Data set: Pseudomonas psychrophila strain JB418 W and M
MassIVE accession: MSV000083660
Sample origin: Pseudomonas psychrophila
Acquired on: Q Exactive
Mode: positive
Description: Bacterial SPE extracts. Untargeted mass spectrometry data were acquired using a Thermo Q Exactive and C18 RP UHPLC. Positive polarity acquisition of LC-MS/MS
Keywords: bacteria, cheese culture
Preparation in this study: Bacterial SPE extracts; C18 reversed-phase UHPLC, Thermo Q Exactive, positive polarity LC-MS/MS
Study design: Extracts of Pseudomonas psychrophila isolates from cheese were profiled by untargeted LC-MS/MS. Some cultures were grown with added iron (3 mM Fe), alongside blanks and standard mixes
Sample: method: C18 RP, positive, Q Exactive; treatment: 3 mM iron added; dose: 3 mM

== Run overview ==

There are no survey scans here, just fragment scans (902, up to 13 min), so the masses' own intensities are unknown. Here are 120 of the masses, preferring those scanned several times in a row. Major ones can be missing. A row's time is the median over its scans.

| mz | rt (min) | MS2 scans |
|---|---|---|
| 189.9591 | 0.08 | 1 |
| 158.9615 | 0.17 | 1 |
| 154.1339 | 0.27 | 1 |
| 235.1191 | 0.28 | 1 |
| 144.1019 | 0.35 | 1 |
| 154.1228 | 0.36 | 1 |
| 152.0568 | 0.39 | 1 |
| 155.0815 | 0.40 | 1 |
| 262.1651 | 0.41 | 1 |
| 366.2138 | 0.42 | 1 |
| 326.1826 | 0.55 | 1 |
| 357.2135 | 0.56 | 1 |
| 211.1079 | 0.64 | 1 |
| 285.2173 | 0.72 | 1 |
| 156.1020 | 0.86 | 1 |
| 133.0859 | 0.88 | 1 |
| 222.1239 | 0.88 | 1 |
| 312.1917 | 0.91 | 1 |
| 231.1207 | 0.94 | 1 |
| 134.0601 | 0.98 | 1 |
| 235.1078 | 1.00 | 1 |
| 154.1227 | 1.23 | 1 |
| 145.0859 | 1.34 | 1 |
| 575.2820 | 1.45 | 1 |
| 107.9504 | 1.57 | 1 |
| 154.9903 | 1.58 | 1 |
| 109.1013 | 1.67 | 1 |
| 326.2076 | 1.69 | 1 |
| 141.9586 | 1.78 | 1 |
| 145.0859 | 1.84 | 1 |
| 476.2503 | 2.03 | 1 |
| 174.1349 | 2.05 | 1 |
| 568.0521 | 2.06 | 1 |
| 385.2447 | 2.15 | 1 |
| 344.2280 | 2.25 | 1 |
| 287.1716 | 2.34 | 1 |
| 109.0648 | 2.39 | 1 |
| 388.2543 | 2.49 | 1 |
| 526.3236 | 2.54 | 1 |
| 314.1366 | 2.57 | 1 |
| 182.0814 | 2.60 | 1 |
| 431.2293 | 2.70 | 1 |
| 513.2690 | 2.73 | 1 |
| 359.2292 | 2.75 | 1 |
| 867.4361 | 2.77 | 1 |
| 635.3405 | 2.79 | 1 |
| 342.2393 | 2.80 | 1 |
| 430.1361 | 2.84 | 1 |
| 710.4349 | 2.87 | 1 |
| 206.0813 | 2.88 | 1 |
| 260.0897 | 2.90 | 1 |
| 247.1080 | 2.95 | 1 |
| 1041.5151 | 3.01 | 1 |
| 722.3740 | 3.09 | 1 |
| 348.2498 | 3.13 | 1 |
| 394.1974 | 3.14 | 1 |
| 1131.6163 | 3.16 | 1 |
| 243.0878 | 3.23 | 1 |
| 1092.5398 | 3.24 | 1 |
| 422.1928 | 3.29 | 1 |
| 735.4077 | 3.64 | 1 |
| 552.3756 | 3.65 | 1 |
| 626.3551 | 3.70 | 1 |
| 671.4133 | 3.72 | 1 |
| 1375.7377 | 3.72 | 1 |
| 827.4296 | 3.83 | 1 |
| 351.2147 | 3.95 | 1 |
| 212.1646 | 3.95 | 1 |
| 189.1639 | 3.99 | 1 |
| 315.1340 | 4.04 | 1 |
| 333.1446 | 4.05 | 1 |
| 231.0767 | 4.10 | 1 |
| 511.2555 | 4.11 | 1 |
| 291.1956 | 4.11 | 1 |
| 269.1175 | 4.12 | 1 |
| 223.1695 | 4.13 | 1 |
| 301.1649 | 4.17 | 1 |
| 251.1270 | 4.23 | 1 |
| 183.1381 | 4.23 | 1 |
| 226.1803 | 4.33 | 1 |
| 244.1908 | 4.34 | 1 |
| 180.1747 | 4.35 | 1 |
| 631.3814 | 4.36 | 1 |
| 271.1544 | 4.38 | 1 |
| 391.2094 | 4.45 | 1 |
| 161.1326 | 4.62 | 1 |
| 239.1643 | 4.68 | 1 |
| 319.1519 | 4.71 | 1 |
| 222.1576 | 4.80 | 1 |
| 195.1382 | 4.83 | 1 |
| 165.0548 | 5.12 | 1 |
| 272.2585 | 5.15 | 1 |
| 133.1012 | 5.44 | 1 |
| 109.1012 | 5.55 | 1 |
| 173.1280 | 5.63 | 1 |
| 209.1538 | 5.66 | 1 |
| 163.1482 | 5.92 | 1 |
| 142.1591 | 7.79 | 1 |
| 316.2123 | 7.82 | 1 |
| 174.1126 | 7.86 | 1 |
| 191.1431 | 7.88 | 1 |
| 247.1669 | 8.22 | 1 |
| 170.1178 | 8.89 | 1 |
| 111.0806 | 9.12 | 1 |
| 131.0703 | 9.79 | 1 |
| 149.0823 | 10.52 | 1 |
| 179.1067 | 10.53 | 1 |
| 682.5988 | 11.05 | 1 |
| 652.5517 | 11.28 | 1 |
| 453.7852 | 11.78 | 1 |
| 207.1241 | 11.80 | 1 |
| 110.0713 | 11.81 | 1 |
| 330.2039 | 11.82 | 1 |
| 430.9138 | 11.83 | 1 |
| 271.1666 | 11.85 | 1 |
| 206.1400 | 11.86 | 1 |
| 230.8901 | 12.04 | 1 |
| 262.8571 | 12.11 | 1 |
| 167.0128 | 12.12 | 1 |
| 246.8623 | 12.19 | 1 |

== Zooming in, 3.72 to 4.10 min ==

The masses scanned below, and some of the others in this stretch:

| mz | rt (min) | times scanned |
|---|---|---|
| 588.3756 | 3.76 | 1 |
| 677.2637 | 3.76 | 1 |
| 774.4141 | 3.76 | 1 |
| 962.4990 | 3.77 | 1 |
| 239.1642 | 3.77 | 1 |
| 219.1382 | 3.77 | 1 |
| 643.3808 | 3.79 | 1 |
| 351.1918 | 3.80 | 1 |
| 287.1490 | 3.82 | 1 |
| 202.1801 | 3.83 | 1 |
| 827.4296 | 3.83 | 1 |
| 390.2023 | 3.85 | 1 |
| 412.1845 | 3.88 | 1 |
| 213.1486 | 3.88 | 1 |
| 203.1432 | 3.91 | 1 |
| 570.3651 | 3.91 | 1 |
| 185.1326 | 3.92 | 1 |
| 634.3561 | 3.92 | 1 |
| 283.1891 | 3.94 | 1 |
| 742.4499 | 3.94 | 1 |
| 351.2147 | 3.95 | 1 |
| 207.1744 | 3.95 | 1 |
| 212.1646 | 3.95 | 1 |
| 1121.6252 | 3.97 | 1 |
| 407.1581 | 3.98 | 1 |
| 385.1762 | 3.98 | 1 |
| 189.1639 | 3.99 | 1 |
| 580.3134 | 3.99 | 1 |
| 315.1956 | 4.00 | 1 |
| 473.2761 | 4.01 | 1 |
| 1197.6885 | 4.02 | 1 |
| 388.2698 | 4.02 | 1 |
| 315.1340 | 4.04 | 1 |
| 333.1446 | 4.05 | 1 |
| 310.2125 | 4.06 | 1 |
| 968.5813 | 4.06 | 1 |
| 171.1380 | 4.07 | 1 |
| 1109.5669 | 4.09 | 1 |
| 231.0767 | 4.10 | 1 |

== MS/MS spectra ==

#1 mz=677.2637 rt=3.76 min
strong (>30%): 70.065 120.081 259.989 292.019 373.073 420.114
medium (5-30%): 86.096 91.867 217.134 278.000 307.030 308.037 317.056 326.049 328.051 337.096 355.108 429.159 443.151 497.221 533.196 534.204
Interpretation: Low-mass fragments fit 120.081 C8H10N+, 86.096 C5H12N+, 70.065 C4H8N+. No formula scored well. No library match.

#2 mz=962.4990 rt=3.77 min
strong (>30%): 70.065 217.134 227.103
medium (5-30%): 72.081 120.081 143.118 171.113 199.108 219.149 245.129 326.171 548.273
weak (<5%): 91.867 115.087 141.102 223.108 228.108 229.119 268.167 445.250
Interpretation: Likely formula C48H67N9O12 ([M+H]+, ion C48H68N9O12+). Confidence 0.91.
Ranked candidates for C48H67N9O12 [M+H]+:
CC(NC(=O)C(N)C(C)C)C(=O)N1CCCC1C(=O)NC(Cc1ccccc1)C(=O)N1CCCC1C(=O)NC(CCC(=O)O)C(=O)NC(C(=O)NC(Cc1ccccc1)C(=O)NCC(=O)O)C(C)C (in silico) 0.10
other 0.90

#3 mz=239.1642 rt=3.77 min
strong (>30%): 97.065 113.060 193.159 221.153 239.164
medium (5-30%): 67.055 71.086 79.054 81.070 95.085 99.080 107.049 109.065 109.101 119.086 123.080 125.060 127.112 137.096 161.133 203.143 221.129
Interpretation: Composition C14H23O3+; not identified further. Confidence 1.00.

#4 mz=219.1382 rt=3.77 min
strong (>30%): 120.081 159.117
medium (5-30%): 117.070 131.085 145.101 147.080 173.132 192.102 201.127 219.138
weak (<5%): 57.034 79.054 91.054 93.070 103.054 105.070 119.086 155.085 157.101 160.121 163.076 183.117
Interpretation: Mass differences fit C2H4O2 to 159.117. Low-mass fragments fit 173.132 C13H17+, 159.117 C12H15+, 145.101 C11H13+, 131.085 C10H11+, 117.070 C9H9+. No formula scored well. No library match.

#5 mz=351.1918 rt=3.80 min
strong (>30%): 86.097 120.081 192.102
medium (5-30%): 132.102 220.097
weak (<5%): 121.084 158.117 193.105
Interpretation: Likely formula C18H26N2O5 ([M+H]+, ion C18H27N2O5+). Confidence 1.00. Class: Carboxylic acids and derivatives.

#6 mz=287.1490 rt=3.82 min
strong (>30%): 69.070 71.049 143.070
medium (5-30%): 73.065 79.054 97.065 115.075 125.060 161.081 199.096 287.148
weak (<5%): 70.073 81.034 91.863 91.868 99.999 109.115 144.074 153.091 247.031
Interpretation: Best ion formula, uncertain: C14H23O6+. Confidence 0.64.

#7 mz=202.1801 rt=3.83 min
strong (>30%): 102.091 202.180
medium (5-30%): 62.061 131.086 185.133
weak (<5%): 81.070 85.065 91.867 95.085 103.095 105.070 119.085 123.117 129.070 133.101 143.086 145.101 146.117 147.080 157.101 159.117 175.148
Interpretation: [M+H]+ of C11H23NO2; best candidate, uncertain: 4-Hydroxy-1-(2-hydroxyethyl)-2,2,6,6-tetramethylpiperidine, CC1(C)CC(O)CC(C)(C)N1CCO. This scan alone may not settle the call. Confidence 0.52.
Ranked candidates for C11H23NO2 [M+H]+:
4-Hydroxy-1-(2-hydroxyethyl)-2,2,6,6-tetramethylpiperidine, CC1(C)CC(O)CC(C)(C)N1CCO 0.52
other 0.48

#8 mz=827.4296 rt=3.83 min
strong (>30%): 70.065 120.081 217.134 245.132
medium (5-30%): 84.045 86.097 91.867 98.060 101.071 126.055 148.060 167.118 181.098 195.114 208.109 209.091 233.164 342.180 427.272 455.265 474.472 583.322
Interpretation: Likely formula C40H58N8O11 ([M+H]+, ion C40H59N8O11+). Confidence 0.90.

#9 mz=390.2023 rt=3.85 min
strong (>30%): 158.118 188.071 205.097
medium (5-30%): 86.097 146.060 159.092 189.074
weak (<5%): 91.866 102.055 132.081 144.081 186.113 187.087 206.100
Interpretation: Likely formula C20H27N3O5 ([M+H]+, ion C20H28N3O5+). Confidence 1.00. Class: Carboxylic acids and derivatives.
Ranked candidates for C20H27N3O5 [M+H]+:
CC(C)CC(NC(=O)C(C)O)C(=O)NC(Cc1c[nH]c2ccccc12)C(=O)O (in silico) 0.09
CCC(C)C(NC(=O)C(C)O)C(=O)NC(Cc1c[nH]c2ccccc12)C(=O)O (in silico) 0.05
other 0.86

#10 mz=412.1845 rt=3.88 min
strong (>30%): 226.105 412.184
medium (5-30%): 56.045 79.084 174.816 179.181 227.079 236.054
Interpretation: Appears at about the same time as scan 9, and the two masses fit one molecule, C20H27N3O5, as [M+H]+ there and [M+Na]+ here. So this ion is probably C20H27N3NaO5+.

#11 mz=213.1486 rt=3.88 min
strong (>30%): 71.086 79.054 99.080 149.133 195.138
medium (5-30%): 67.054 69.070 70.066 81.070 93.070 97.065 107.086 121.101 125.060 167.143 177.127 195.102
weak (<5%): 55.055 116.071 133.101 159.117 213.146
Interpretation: Level 4: C12H21O3+.

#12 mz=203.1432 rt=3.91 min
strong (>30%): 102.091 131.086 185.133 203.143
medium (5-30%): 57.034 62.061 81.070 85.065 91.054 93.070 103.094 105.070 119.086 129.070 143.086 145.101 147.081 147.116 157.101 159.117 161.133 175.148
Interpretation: Mass differences fit H2O to 185.133, C2H6O to 157.101. Composition C14H19O+; not identified further. Confidence 0.98.

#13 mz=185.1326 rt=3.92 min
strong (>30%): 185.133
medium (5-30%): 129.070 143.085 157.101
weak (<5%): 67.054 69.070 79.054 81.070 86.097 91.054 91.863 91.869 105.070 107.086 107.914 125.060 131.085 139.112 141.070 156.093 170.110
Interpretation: Composition C14H17+; not identified further. Confidence 1.00.

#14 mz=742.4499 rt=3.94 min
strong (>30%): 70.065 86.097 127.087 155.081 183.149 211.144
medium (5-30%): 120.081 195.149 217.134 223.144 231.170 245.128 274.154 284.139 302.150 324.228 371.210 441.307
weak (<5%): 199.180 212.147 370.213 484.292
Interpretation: Likely formula C38H59N7O8 ([M+H]+, ion C38H60N7O8+). Confidence 0.99. Class: Polypeptides.
Ranked candidates for C38H59N7O8 [M+H]+:
CCC(C)C(NC(=O)C(NC(=O)C1CCCN1C(=O)C(Cc1ccccc1)NC(=O)C1CCCN1C(=O)CN)C(C)CC)C(=O)NC(C(=O)O)C(C)C 0.48
CCC(C)C(NC(=O)C1CCCN1C(=O)C(Cc1ccccc1)NC(=O)C1CCCN1C(=O)CN)C(=O)NC(CC(C)C)C(=O)NC(C(=O)O)C(C)C 0.12
other 0.40

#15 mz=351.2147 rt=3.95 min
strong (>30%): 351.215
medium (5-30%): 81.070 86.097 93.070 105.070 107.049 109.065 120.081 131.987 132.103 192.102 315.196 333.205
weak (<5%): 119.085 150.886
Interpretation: Mass differences fit H2O to 333.205. Low-mass fragments fit 120.081 C8H10N+, 109.065 C7H9O+, 93.070 C7H9+, 86.097 C5H12N+, 81.070 C6H9+. No formula scored well. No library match.

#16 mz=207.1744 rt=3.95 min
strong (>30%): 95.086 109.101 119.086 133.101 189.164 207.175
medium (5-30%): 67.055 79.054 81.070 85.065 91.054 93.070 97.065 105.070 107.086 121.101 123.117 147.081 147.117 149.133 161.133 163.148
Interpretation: Composition C14H23O+; not identified further. Confidence 1.00.

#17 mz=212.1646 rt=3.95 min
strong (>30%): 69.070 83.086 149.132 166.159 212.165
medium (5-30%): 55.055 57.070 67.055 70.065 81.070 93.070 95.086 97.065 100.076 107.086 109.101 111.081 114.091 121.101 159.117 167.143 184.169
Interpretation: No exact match. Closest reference: Dodecanedioic acid, O=C(O)CCCCCCCCCCC(=O)O ([M+H-H2O]+ 213.1485), shifted by -0.9840 (+HN -O). 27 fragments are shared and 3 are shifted. Ion formula C12H22NO2+. The scaffold is a hypothesis.

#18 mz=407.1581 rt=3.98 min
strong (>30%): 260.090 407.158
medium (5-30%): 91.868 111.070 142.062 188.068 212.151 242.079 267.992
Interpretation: Best ion formula, uncertain: C21H24N2NaO5+. Confidence 0.88.

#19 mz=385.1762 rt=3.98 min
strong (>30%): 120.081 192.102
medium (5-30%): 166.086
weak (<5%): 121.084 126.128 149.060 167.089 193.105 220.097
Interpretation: Likely formula C21H24N2O5 ([M+H]+, ion C21H25N2O5+). Confidence 0.99. Class: Carboxylic acids and derivatives.
Ranked candidates for C21H24N2O5 [M+H]+:
CC(O)C(=O)NC(Cc1ccccc1)C(=O)NC(Cc1ccccc1)C(=O)O (in silico) 0.17
other 0.83

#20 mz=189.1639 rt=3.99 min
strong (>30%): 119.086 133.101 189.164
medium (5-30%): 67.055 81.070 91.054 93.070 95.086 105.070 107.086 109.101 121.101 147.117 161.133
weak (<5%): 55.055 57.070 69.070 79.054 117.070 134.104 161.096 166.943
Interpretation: Composition C14H21+; not identified further. Confidence 1.00.

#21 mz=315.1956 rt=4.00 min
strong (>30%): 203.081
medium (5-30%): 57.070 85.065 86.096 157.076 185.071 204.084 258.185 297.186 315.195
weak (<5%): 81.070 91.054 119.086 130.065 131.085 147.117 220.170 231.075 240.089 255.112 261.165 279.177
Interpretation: Best ion formula, uncertain: C20H27O3+. Some main peaks are unassigned, so the spectrum may be mixed.

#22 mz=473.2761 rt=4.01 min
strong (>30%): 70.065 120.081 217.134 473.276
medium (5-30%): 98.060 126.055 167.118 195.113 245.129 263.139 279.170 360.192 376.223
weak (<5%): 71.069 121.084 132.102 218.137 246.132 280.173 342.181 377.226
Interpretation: Likely formula C25H36N4O5 ([M+H]+, ion C25H37N4O5+). Confidence 1.00. Class: Polypeptides.
Ranked candidates for C25H36N4O5 [M+H]+:
CC(C)CC(NC(=O)C(Cc1ccccc1)NC(=O)C1CCCN1C(=O)C1CCCN1)C(=O)O (in silico) 0.16
CCC(C)C(NC(=O)C(Cc1ccccc1)NC(=O)C1CCCN1C(=O)C1CCCN1)C(=O)O (in silico) 0.07
other 0.77

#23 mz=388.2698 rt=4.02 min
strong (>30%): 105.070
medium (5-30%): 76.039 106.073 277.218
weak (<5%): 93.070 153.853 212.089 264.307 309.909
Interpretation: Best ion formula, uncertain: C20H38NO6+. Confidence 0.68.

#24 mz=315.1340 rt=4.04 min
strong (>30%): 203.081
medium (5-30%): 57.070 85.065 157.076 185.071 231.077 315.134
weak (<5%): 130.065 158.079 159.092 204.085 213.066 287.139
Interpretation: Likely formula C17H18N2O4 ([M+H]+, ion C17H19N2O4+). Confidence 0.71.

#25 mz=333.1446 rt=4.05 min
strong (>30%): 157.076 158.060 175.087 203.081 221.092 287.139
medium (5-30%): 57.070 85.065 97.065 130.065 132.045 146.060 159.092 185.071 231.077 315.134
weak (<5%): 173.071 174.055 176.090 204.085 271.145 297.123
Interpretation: Likely formula C17H20N2O5 ([M+H]+, ion C17H21N2O5+). Confidence 0.89.

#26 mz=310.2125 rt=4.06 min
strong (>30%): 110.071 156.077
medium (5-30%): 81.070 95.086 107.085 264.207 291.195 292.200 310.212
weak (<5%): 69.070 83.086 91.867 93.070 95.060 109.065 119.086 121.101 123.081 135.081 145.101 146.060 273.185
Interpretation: Tentative: C10:0 N-Acyl Histidine (C16H27N3O3, [M+H]+), CCCCCCCCCC(=O)NC(Cc1c[nH]cn1)C(=O)O, or a close isomer. The isomer His-C10:0 (CCCCCCCCCC(=O)NC(Cc1ncc[nH]1)C(=O)O) fits about as well.

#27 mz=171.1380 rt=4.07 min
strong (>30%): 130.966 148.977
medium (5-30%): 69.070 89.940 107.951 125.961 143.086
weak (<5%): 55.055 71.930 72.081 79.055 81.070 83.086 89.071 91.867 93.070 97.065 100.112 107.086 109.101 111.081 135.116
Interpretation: Composition C10H19O2+; not identified further. Some main peaks are unassigned, so the spectrum may be mixed.

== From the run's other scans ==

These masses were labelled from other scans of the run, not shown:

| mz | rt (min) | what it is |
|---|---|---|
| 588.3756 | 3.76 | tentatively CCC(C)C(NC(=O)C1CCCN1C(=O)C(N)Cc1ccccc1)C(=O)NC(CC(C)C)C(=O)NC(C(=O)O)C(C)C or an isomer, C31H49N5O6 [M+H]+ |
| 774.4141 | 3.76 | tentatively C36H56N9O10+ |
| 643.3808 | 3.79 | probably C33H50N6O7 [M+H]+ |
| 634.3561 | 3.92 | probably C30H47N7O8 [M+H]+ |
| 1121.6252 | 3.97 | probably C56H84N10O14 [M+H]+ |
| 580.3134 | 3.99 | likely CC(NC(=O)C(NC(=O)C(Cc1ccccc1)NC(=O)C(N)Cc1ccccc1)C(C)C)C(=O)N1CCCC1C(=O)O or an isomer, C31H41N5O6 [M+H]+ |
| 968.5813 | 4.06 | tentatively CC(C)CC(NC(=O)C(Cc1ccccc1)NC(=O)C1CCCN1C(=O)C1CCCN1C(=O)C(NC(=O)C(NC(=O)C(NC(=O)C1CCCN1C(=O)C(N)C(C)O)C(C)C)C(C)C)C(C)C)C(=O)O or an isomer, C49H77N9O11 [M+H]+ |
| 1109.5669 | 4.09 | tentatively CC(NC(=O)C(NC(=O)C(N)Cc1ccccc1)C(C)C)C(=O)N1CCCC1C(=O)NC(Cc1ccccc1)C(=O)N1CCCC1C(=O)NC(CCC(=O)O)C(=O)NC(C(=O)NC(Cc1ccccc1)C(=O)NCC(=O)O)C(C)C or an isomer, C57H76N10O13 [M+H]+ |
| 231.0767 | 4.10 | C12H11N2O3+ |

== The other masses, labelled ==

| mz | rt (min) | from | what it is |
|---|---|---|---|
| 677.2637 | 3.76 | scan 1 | not assigned |
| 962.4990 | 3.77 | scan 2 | probably C48H67N9O12 [M+H]+ |
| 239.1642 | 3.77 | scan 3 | C14H23O3+ |
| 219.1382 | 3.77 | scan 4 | not assigned |
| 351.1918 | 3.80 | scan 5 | probably C18H26N2O5 [M+H]+ |
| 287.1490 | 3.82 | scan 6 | tentatively C14H23O6+ |
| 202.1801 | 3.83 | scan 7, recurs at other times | tentatively 4-Hydroxy-1-(2-hydroxyethyl)-2,2,6,6-tetramethylpiperidine, C11H23NO2 [M+H]+, usually a lab contaminant (perhaps background, or a peak's tail) |
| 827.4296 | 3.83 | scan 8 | probably C40H58N8O11 [M+H]+ |
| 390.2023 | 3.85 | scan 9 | probably C20H27N3O5 [M+H]+ |
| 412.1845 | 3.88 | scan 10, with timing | probably [M+Na]+ of the molecule that gives 390.2023 (C20H27N3O5) |
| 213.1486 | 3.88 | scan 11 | C12H21O3+ |
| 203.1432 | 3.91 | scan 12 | C14H19O+ |
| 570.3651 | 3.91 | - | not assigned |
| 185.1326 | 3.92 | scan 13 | C14H17+ |
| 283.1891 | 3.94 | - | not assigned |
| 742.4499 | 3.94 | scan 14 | probably C38H59N7O8 [M+H]+ |
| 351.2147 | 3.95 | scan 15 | not assigned |
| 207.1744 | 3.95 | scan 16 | C14H23O+ |
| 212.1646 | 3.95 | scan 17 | C12H22NO2+ |
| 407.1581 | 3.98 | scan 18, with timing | probably [M+Na]+ of the molecule that gives 385.1762 (C21H24N2O5) |
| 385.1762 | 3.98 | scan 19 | probably C21H24N2O5 [M+H]+ |
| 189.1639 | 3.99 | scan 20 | C14H21+ |
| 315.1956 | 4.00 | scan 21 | tentatively C20H27O3+ (the spectrum may be mixed) |
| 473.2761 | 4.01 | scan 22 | probably C25H36N4O5 [M+H]+ |
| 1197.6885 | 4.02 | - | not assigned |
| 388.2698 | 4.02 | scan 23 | tentatively C20H38NO6+ |
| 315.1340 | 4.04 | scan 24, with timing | probably [M+H-H2O]+ of the molecule that gives 333.1446 (C17H20N2O5) |
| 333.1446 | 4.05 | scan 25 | probably C17H20N2O5 [M+H]+ |
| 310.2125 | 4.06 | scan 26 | tentatively C10:0 N-Acyl Histidine or an isomer, C16H27N3O3 [M+H]+ |
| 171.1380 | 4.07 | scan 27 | probably C10H19O2+ (the spectrum may be mixed) |

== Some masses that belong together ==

- At 3.85 min, 2 masses probably come from one molecule, C20H27N3O5: 390.2023 [M+H]+ and 412.1845 [M+Na]+.
- At 3.98 min, 2 masses probably come from one molecule, C21H24N2O5: 385.1762 [M+H]+ and 407.1581 [M+Na]+.
- At 4.05 min, 2 masses probably come from one molecule, C17H20N2O5: 333.1446 [M+H]+ and 315.1340 [M+H-H2O]+.